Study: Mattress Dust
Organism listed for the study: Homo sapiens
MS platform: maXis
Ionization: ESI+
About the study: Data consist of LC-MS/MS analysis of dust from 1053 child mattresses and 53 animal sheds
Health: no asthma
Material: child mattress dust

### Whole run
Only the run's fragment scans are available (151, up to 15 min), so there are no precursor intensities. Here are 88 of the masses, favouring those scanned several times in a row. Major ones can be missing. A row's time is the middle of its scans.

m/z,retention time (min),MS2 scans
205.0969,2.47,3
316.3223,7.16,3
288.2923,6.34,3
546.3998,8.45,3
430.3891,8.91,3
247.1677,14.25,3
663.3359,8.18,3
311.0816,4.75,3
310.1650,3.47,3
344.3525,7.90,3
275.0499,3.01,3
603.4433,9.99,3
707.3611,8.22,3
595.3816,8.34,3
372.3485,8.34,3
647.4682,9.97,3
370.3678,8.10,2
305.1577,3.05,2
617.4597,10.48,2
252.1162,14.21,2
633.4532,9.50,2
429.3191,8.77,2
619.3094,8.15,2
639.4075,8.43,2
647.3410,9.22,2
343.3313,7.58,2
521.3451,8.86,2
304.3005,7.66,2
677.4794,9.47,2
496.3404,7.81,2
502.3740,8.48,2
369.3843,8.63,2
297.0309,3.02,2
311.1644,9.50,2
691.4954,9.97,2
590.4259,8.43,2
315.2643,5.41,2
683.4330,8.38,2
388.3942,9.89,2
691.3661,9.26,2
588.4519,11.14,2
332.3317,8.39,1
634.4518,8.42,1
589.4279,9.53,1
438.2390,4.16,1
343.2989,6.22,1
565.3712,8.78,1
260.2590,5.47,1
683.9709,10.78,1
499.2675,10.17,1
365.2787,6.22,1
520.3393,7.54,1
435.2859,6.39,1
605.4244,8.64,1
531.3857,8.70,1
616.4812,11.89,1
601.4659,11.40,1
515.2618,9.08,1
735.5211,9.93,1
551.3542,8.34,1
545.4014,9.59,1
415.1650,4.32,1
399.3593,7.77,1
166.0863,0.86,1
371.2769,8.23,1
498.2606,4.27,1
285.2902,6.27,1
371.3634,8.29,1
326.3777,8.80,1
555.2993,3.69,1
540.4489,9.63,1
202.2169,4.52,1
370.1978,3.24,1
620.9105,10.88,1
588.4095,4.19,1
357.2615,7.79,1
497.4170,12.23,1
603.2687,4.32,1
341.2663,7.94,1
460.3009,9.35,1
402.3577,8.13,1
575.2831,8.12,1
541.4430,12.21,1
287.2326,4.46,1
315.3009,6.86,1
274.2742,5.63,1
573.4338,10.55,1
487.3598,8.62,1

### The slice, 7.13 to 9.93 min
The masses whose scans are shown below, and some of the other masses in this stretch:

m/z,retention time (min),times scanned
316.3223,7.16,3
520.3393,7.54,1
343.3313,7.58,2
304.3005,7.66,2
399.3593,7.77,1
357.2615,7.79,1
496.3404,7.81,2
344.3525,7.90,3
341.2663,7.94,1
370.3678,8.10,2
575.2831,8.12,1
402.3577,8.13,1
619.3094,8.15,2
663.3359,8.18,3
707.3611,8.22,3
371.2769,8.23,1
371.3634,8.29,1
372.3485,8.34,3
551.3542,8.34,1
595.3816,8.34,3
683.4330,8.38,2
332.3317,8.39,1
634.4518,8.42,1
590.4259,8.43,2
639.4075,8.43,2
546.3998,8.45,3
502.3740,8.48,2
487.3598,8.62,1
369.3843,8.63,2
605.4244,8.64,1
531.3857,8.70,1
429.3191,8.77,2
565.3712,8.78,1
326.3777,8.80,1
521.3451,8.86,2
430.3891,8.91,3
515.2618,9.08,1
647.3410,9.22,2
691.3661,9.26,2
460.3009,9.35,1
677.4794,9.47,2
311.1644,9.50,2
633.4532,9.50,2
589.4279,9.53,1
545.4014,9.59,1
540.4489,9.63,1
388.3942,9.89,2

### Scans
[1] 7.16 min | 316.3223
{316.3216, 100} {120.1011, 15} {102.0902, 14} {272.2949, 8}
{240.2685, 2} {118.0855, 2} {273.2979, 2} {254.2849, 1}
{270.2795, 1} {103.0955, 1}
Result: Ion C19H42NO2+, likely [M]+ of C19H42NO2; structure open. Class: Organonitrogen compounds.
Ranked candidates for C19H42NO2 [M]+: bis(2-hydroxyethyl)-methyl-tetradecylazanium, CCCCCCCCCCCCCC[N+](C)(CCO)CCO, p=45%; none of these, p=55%
Assigned peaks: m/z 102.0902 C5H12NO+; m/z 118.0855 C5H12NO2+; m/z 120.1011 C5H14NO2+; m/z 240.2685 C16H34N+ (loss of C3H8O2); m/z 254.2849 C17H36N+ (loss of C2H6O2); m/z 270.2795 C17H36NO+ (loss of C2H6O); m/z 272.2949 C17H38NO+ (loss of C2H4O); m/z 316.3216 precursor

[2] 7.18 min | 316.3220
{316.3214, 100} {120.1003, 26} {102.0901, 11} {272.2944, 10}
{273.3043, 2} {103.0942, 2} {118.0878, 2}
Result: Ion C19H42NO2+, likely [M]+ of C19H42NO2; structure open. Class: Organonitrogen compounds.
Ranked candidates for C19H42NO2 [M]+: bis(2-hydroxyethyl)-methyl-tetradecylazanium, CCCCCCCCCCCCCC[N+](C)(CCO)CCO, p=45%; none of these, p=55%
Assigned peaks: m/z 102.0901 C5H12NO+; m/z 118.0878 C5H12NO2+; m/z 120.1003 C5H14NO2+; m/z 272.2944 C17H38NO+ (loss of C2H4O); m/z 316.3214 precursor

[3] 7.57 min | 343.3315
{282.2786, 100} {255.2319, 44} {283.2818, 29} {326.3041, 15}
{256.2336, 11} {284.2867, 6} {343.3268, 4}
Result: Ion C20H43N2O2+, likely [M+H]+ of C20H42N2O2; structure open.
Assigned peaks: m/z 255.2319 C16H31O2+ (loss of C4H12N2); m/z 282.2786 C18H36NO+ (loss of C2H7NO); m/z 326.3041 C20H40NO2+ (loss of NH3)

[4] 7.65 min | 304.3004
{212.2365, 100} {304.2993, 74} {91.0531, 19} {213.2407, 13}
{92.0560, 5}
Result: [M]+ of C21H38N: Benzododecinium, CCCCCCCCCCCC[N+](C)(C)Cc1ccccc1, or an isomer much like it. Class: Benzene and substituted derivatives.
Assigned peaks: m/z 91.0531 C7H7+; m/z 212.2365 C14H30N+ (loss of C7H8); m/z 304.2993 precursor

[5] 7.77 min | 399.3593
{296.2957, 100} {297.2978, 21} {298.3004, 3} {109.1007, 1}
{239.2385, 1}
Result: [M+H]+ of C23H46N2O3; probably pendecamaine, CCCCCCCCCCCCCCCC(=O)NCCC[N+](C)(C)CC(=O)[O-] or a near isomer. Class: Carboxylic acids and derivatives.
Assigned peaks: m/z 296.2957 C19H38NO+

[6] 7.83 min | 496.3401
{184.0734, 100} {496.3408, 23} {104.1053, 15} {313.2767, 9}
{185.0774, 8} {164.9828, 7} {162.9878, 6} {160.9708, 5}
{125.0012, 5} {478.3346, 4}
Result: The ion is C24H51NO7P+. Class: Glycerophospholipids.
Assigned peaks: m/z 104.1053 C5H14NO+; m/z 125.0012 C2H6O4P+; m/z 184.0734 C5H15NO4P+; m/z 496.3408 precursor

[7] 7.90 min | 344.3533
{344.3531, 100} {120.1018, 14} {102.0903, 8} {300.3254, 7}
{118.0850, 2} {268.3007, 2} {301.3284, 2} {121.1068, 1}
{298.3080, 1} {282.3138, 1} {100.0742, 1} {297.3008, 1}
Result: [M]+ of C21H46NO2; a weak lead is hexadecyl-bis(2-hydroxyethyl)-methylazanium, CCCCCCCCCCCCCCCC[N+](C)(CCO)CCO or something close to it. Class: Organonitrogen compounds.
Assigned peaks: m/z 100.0742 C5H10NO+; m/z 102.0903 C5H12NO+; m/z 118.0850 C5H12NO2+; m/z 120.1018 C5H14NO2+; m/z 268.3007 C18H38N+ (loss of C3H8O2); m/z 282.3138 C19H40N+ (loss of C2H6O2); m/z 298.3080 C19H40NO+ (loss of C2H6O); m/z 300.3254 C19H42NO+ (loss of C2H4O); m/z 344.3531 precursor

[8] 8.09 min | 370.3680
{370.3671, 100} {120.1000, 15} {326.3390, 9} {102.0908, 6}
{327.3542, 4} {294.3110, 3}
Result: The ion is C23H48NO2+.
Assigned peaks: m/z 102.0908 C5H12NO+; m/z 120.1000 C5H14NO2+; m/z 326.3390 C21H44NO+ (loss of C2H4O); m/z 370.3671 precursor

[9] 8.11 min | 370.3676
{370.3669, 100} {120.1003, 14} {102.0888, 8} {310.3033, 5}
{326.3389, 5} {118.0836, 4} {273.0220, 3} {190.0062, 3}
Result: [M]+ of C23H48NO2; a weak lead is bis(2-hydroxyethyl)-methyl-[(Z)-octadec-9-enyl]azanium, CCCCCCCCC=CCCCCCCCC[N+](C)(CCO)CCO or something close to it.

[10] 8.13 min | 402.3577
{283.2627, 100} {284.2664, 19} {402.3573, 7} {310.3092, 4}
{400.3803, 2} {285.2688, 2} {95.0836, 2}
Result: [M]+ of C23H48NO4; probably 2-hexadecanoyloxyethyl-bis(2-hydroxyethyl)-methylazanium, CCCCCCCCCCCCCCCC(=O)OCC[N+](C)(CCO)CCO or a near isomer.
Assigned peaks: m/z 283.2627 C18H35O2+; m/z 310.3092 C20H40NO+ (loss of C3H8O3); m/z 402.3573 precursor

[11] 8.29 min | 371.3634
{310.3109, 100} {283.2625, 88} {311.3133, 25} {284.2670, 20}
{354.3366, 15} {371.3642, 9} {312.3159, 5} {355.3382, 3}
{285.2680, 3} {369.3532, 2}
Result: Ion C22H47N2O2+, likely [M+H]+ of C22H46N2O2; structure open.
Assigned peaks: m/z 283.2625 C18H35O2+ (loss of C4H12N2); m/z 310.3109 C20H40NO+ (loss of C2H7NO); m/z 354.3366 C22H44NO2+ (loss of NH3); m/z 371.3642 precursor

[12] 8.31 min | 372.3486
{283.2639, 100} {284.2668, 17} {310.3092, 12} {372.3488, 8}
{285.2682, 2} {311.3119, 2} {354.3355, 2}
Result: Ion C22H46NO3+, likely [M+H]+ of C22H45NO3; structure open.
Ranked candidates for C22H46NO3 [M]+: 2-hexadecanoyloxyethyl-(2-hydroxyethyl)-dimethylazanium, CCCCCCCCCCCCCCCC(=O)OCC[N+](C)(C)CCO, p=11%; none of these, p=89%
Assigned peaks: m/z 283.2639 C18H35O2+ (loss of C4H11NO); m/z 310.3092 C20H40NO+ (loss of C2H6O2); m/z 372.3488 precursor

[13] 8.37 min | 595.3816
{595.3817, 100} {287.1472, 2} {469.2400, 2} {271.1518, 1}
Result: Tentative composition C33H55O9+. This scan alone may not settle the call.
Ranked candidates for C33H54O9 [M+H]+: CC(C)CCC(O)C(C)C1C(OC2OC(CO)C(O)C(O)C2O)CC2C3CC=C4CC(O)CCC4(C)C3CC(=O)C21C, p=16%; none of these, p=84%
Assigned peaks: m/z 271.1518 C14H23O5+; m/z 287.1472 C14H23O6+; m/z 469.2400 C24H37O9+; m/z 595.3817 precursor

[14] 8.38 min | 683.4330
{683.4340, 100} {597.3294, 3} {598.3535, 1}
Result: Tentatively Dereplicator Identification - 26-deoxylaidlomycin, CCC(=O)OC(C(C)C(=O)O)C(C)C1OC2(CCC(C)(C3CCC(C)(C4OC(C5OC(C)(O)C(C)CC5C)CC4C)O3)O2)CC(O)C1C (C37H62O11, [M+H]+). This scan alone may not settle the call.
Ranked candidates for C37H62O11 [M+H]+: Dereplicator Identification - 26-deoxylaidlomycin, CCC(=O)OC(C(C)C(=O)O)C(C)C1OC2(CCC(C)(C3CCC(C)(C4OC(C5OC(C)(O)C(C)CC5C)CC4C)O3)O2)CC(O)C1C, p=59%; CCC(=O)OC(C(C)C(=O)O)C(C)C1OC2(CCC1C)CCC(C)(C1CCC(C)(C3OC(C4OC(O)(CO)C(C)CC4C)CC3C)O1)O2 (in silico), p=3%; none of these, p=38%
Assigned peaks: m/z 597.3294 C31H49O11+ (loss of C6H14); m/z 683.4340 precursor

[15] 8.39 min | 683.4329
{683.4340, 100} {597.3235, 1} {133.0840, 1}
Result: Tentatively Dereplicator Identification - 26-deoxylaidlomycin, CCC(=O)OC(C(C)C(=O)O)C(C)C1OC2(CCC(C)(C3CCC(C)(C4OC(C5OC(C)(O)C(C)CC5C)CC4C)O3)O2)CC(O)C1C (C37H62O11, [M+H]+). This scan alone may not settle the call.
Ranked candidates for C37H62O11 [M+H]+: Dereplicator Identification - 26-deoxylaidlomycin, CCC(=O)OC(C(C)C(=O)O)C(C)C1OC2(CCC(C)(C3CCC(C)(C4OC(C5OC(C)(O)C(C)CC5C)CC4C)O3)O2)CC(O)C1C, p=59%; CCC(=O)OC(C(C)C(=O)O)C(C)C1OC2(CCC1C)CCC(C)(C1CCC(C)(C3OC(C4OC(O)(CO)C(C)CC4C)CC3C)O1)O2 (in silico), p=3%; none of these, p=38%
Assigned peaks: m/z 597.3235 C31H49O11+ (loss of C6H14); m/z 683.4340 precursor

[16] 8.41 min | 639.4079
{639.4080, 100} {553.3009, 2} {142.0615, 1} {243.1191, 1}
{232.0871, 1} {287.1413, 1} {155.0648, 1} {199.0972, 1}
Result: Tentatively Nonoxynol-9, CCCCCCCCCc1ccc(OCCOCCOCCOCCOCCOCCOCCOCCOCCO)cc1 (C33H60O10, [M+Na]+). Class: Phenol ethers. Another ion of the same compound would help confirm this.
Assigned peaks: m/z 199.0972 C10H15O4+; m/z 553.3009 C27H46NaO10+ (loss of C6H14); m/z 639.4080 precursor

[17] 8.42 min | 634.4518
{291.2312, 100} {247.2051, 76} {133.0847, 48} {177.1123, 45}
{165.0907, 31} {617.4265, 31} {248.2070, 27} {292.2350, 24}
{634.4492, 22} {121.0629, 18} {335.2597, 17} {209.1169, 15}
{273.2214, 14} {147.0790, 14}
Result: Comes out with scan 16, and the two masses fit one molecule, C33H60O10, as [M+Na]+ there and [M+NH4]+ here. Tentatively Nonoxynol-9, CCCCCCCCCc1ccc(OCCOCCOCCOCCOCCOCCOCCOCCOCCO)cc1 (C33H60O10, [M+NH4]+). Class: Phenol ethers.
Ranked candidates for C33H60O10 [M+NH4]+: Nonoxynol-9, CCCCCCCCCc1ccc(OCCOCCOCCOCCOCCOCCOCCOCCOCCO)cc1, p=53%; CCC(C)CCC(CC)c1ccc(OCCOCCOCCOCCOCCOCCOCCOCCOCCO)cc1, p=7%; CCC(C)CC(C)(CC)c1ccc(OCCOCCOCCOCCOCCOCCOCCOCCOCCO)cc1, p=6%; CCCCCCC(C)(C)c1ccc(OCCOCCOCCOCCOCCOCCOCCOCCOCCO)cc1, p=5%; none of these, p=29%
Assigned peaks: m/z 121.0629 C8H9O+; m/z 133.0847 C6H13O3+; m/z 147.0790 C10H11O+; m/z 165.0907 C10H13O2+; m/z 177.1123 C8H17O4+; m/z 209.1169 C12H17O3+; m/z 247.2051 C17H27O+; m/z 273.2214 C19H29O+; m/z 291.2312 C19H31O2+; m/z 335.2597 C21H35O3+; m/z 617.4265 C33H61O10+ (loss of NH3); m/z 634.4492 precursor

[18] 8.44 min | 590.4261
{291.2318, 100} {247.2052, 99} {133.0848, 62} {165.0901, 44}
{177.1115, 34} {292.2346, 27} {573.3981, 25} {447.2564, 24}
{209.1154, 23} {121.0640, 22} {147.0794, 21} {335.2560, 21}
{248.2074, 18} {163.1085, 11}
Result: [M+NH4]+ of C31H56O9; a weak lead is CCCCCCCCCc1ccc(OCCOCCOCCOCCOCCOCCOCCOCCO)cc1 or something close to it. Class: Benzene and substituted derivatives.
Ranked candidates for C31H56O9 [M+NH4]+: CCCCCCC(C)(C)c1ccc(OCCOCCOCCOCCOCCOCCOCCOCCO)cc1, p=19%; CCCCCCCCCc1ccc(OCCOCCOCCOCCOCCOCCOCCOCCO)cc1, p=19%; none of these, p=62%
Assigned peaks: m/z 121.0640 C8H9O+; m/z 147.0794 C10H11O+; m/z 165.0901 C10H13O2+; m/z 209.1154 C12H17O3+; m/z 247.2052 C17H27O+; m/z 291.2318 C19H31O2+; m/z 447.2564 C22H39O9+; m/z 573.3981 C31H57O9+ (loss of NH3)

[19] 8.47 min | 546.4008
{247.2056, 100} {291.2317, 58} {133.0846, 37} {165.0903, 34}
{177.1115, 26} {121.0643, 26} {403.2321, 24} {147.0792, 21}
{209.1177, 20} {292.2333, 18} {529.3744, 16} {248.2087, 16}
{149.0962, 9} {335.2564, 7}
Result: [M+NH4]+ of C29H52O8; a weak lead is CCCCCCCCCc1ccc(OCCOCCOCCOCCOCCOCCOCCO)cc1 or something close to it.
Ranked candidates for C29H52O8 [M+NH4]+: CCCCCCCCCc1ccc(OCCOCCOCCOCCOCCOCCOCCO)cc1, p=21%; CCCCCCC(C)(C)c1ccc(OCCOCCOCCOCCOCCOCCOCCO)cc1, p=17%; none of these, p=62%
Assigned peaks: m/z 121.0643 C8H9O+; m/z 147.0792 C10H11O+; m/z 149.0962 C10H13O+; m/z 165.0903 C10H13O2+; m/z 209.1177 C12H17O3+; m/z 247.2056 C17H27O+; m/z 291.2317 C19H31O2+; m/z 403.2321 C20H35O8+; m/z 529.3744 C29H53O8+ (loss of NH3)

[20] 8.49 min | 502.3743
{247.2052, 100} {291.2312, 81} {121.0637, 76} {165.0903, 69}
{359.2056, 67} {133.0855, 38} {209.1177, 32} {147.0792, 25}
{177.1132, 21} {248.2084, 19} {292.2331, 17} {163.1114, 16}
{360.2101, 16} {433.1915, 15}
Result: [M+NH4]+ of C27H48O7; a weak lead is CCCCCCCCCc1ccc(OCCOCCOCCOCCOCCOCCO)cc1 or something close to it. Class: Benzene and substituted derivatives.
Ranked candidates for C27H48O7 [M+NH4]+: CCCCCCCCCc1ccc(OCCOCCOCCOCCOCCOCCO)cc1, p=37%; CCCCCCC(C)(C)c1ccc(OCCOCCOCCOCCOCCOCCO)cc1, p=29%; CCC(C)CCC(CC)c1ccc(OCCOCCOCCOCCOCCOCCO)cc1, p=4%; none of these, p=30%
Assigned peaks: m/z 121.0637 C8H9O+; m/z 147.0792 C10H11O+; m/z 163.1114 C11H15O+; m/z 165.0903 C10H13O2+; m/z 209.1177 C12H17O3+; m/z 247.2052 C17H27O+; m/z 359.2056 C18H31O7+

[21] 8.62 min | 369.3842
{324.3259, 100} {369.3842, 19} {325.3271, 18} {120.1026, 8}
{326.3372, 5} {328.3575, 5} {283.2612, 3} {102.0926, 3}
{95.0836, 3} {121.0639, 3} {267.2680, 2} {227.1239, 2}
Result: [M+H]+ of C23H48N2O; probably Stearamidopropyl dimethylamine, CCCCCCCCCCCCCCCCCC(=O)NCCCN(C)C or a near isomer. Class: Fatty Acyls.
Assigned peaks: m/z 324.3259 C21H42NO+ (loss of C2H7N); m/z 328.3575 C21H46NO+ (loss of C2H3N); m/z 369.3842 precursor

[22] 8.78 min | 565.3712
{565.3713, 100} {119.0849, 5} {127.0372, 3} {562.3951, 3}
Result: Tentative composition C30H54NaO8+. This scan alone may not settle the call.

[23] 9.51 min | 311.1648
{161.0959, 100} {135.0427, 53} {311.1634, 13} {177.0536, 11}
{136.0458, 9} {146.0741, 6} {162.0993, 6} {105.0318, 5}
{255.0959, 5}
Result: Avobenzone, C20H22O3, [M+H]+, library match (level 2). SMILES COc1ccc(C(=O)CC(=O)c2ccc(C(C)(C)C)cc2)cc1. Compound class: Phenylpropanoids and polyketides / Linear 1,3-diarylpropanoids.
Assigned peaks: m/z 105.0318 C7H5O+ benzoyl; m/z 135.0427 C8H7O2+ methylenedioxybenzyl or methoxybenzoyl; m/z 161.0959 C11H13O+ (piece *C(=O)c1ccc(C(C)(C)C)cc1); m/z 177.0536 C10H9O3+ (piece *C(=O)CC(=O)c1ccc(OC)cc1); m/z 311.1634 precursor

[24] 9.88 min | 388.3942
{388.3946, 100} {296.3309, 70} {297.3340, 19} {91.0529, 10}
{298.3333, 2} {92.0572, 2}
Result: [M]+ of C27H50N: N-Benzyldimethylstearyl ammonium, CCCCCCCCCCCCCCCCCC[N+](C)(C)Cc1ccccc1, or an isomer much like it. Class: Benzene and substituted derivatives.
Assigned peaks: m/z 91.0529 C7H7+; m/z 296.3309 C20H42N+ (loss of C7H8); m/z 388.3946 precursor

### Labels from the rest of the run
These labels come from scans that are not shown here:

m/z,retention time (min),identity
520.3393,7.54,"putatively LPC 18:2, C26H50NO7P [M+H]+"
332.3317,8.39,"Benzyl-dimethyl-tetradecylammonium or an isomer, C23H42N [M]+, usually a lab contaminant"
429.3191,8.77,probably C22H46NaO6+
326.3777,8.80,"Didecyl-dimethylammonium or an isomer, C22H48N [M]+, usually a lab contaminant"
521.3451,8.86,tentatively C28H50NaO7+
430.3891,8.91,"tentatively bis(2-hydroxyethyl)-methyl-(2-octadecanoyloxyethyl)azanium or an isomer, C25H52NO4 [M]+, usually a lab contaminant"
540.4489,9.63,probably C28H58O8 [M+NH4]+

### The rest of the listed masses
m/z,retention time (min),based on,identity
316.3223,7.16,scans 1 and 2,probably C19H42NO2 [M]+
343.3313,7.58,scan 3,probably C20H42N2O2 [M+H]+
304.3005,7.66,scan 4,"Benzododecinium or an isomer, C21H38N [M]+, usually a lab contaminant"
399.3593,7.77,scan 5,"likely pendecamaine or an isomer, C23H46N2O3 [M+H]+, usually a lab contaminant"
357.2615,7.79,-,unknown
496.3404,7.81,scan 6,C24H51NO7P+
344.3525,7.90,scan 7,"tentatively hexadecyl-bis(2-hydroxyethyl)-methylazanium or an isomer, C21H46NO2 [M]+, usually a lab contaminant"
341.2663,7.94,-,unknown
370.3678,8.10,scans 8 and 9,"tentatively bis(2-hydroxyethyl)-methyl-[(Z)-octadec-9-enyl]azanium or an isomer, C23H48NO2 [M]+, usually a lab contaminant"
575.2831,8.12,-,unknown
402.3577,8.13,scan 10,"likely 2-hexadecanoyloxyethyl-bis(2-hydroxyethyl)-methylazanium or an isomer, C23H48NO4 [M]+, usually a lab contaminant"
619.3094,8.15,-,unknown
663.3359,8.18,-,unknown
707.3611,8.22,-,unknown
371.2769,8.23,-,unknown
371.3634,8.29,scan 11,probably C22H46N2O2 [M+H]+
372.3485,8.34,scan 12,probably C22H45NO3 [M+H]+
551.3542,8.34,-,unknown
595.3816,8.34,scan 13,tentatively C33H55O9+
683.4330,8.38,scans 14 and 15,"tentatively Dereplicator Identification - 26-deoxylaidlomycin, C37H62O11 [M+H]+"
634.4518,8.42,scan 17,"tentatively Nonoxynol-9, C33H60O10 [M+NH4]+, usually a lab contaminant"
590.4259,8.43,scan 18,"tentatively CCCCCCCCCc1ccc(OCCOCCOCCOCCOCCOCCOCCOCCO)cc1 or an isomer, C31H56O9 [M+NH4]+, usually a lab contaminant"
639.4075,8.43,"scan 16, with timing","probably [M+Na]+ of the molecule that gives 634.4518 (tentatively Nonoxynol-9), usually a lab contaminant"
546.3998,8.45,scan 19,"tentatively CCCCCCCCCc1ccc(OCCOCCOCCOCCOCCOCCOCCO)cc1 or an isomer, C29H52O8 [M+NH4]+, usually a lab contaminant"
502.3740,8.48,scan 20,"tentatively CCCCCCCCCc1ccc(OCCOCCOCCOCCOCCOCCO)cc1 or an isomer, C27H48O7 [M+NH4]+, usually a lab contaminant"
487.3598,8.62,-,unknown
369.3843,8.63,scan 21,"likely Stearamidopropyl dimethylamine or an isomer, C23H48N2O [M+H]+, usually a lab contaminant"
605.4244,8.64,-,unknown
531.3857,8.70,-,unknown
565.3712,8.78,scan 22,tentatively C30H54NaO8+
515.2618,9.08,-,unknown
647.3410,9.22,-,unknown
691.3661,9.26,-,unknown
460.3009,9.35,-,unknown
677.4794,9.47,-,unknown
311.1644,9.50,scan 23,"putatively Avobenzone, C20H22O3 [M+H]+"
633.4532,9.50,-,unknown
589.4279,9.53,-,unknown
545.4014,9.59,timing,probably [M+Na]+ of the molecule that gives 540.4489 (C28H58O8)
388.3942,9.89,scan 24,"N-Benzyldimethylstearyl ammonium or an isomer, C27H50N [M]+, usually a lab contaminant"

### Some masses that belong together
- At 8.42 min, 2 masses probably come from one molecule, tentatively Nonoxynol-9 (C33H60O10), usually a lab contaminant: 634.4518 [M+NH4]+ and 639.4075 [M+Na]+.
- At 9.63 min, 2 masses probably come from one molecule, C28H58O8: 540.4489 [M+NH4]+ and 545.4014 [M+Na]+.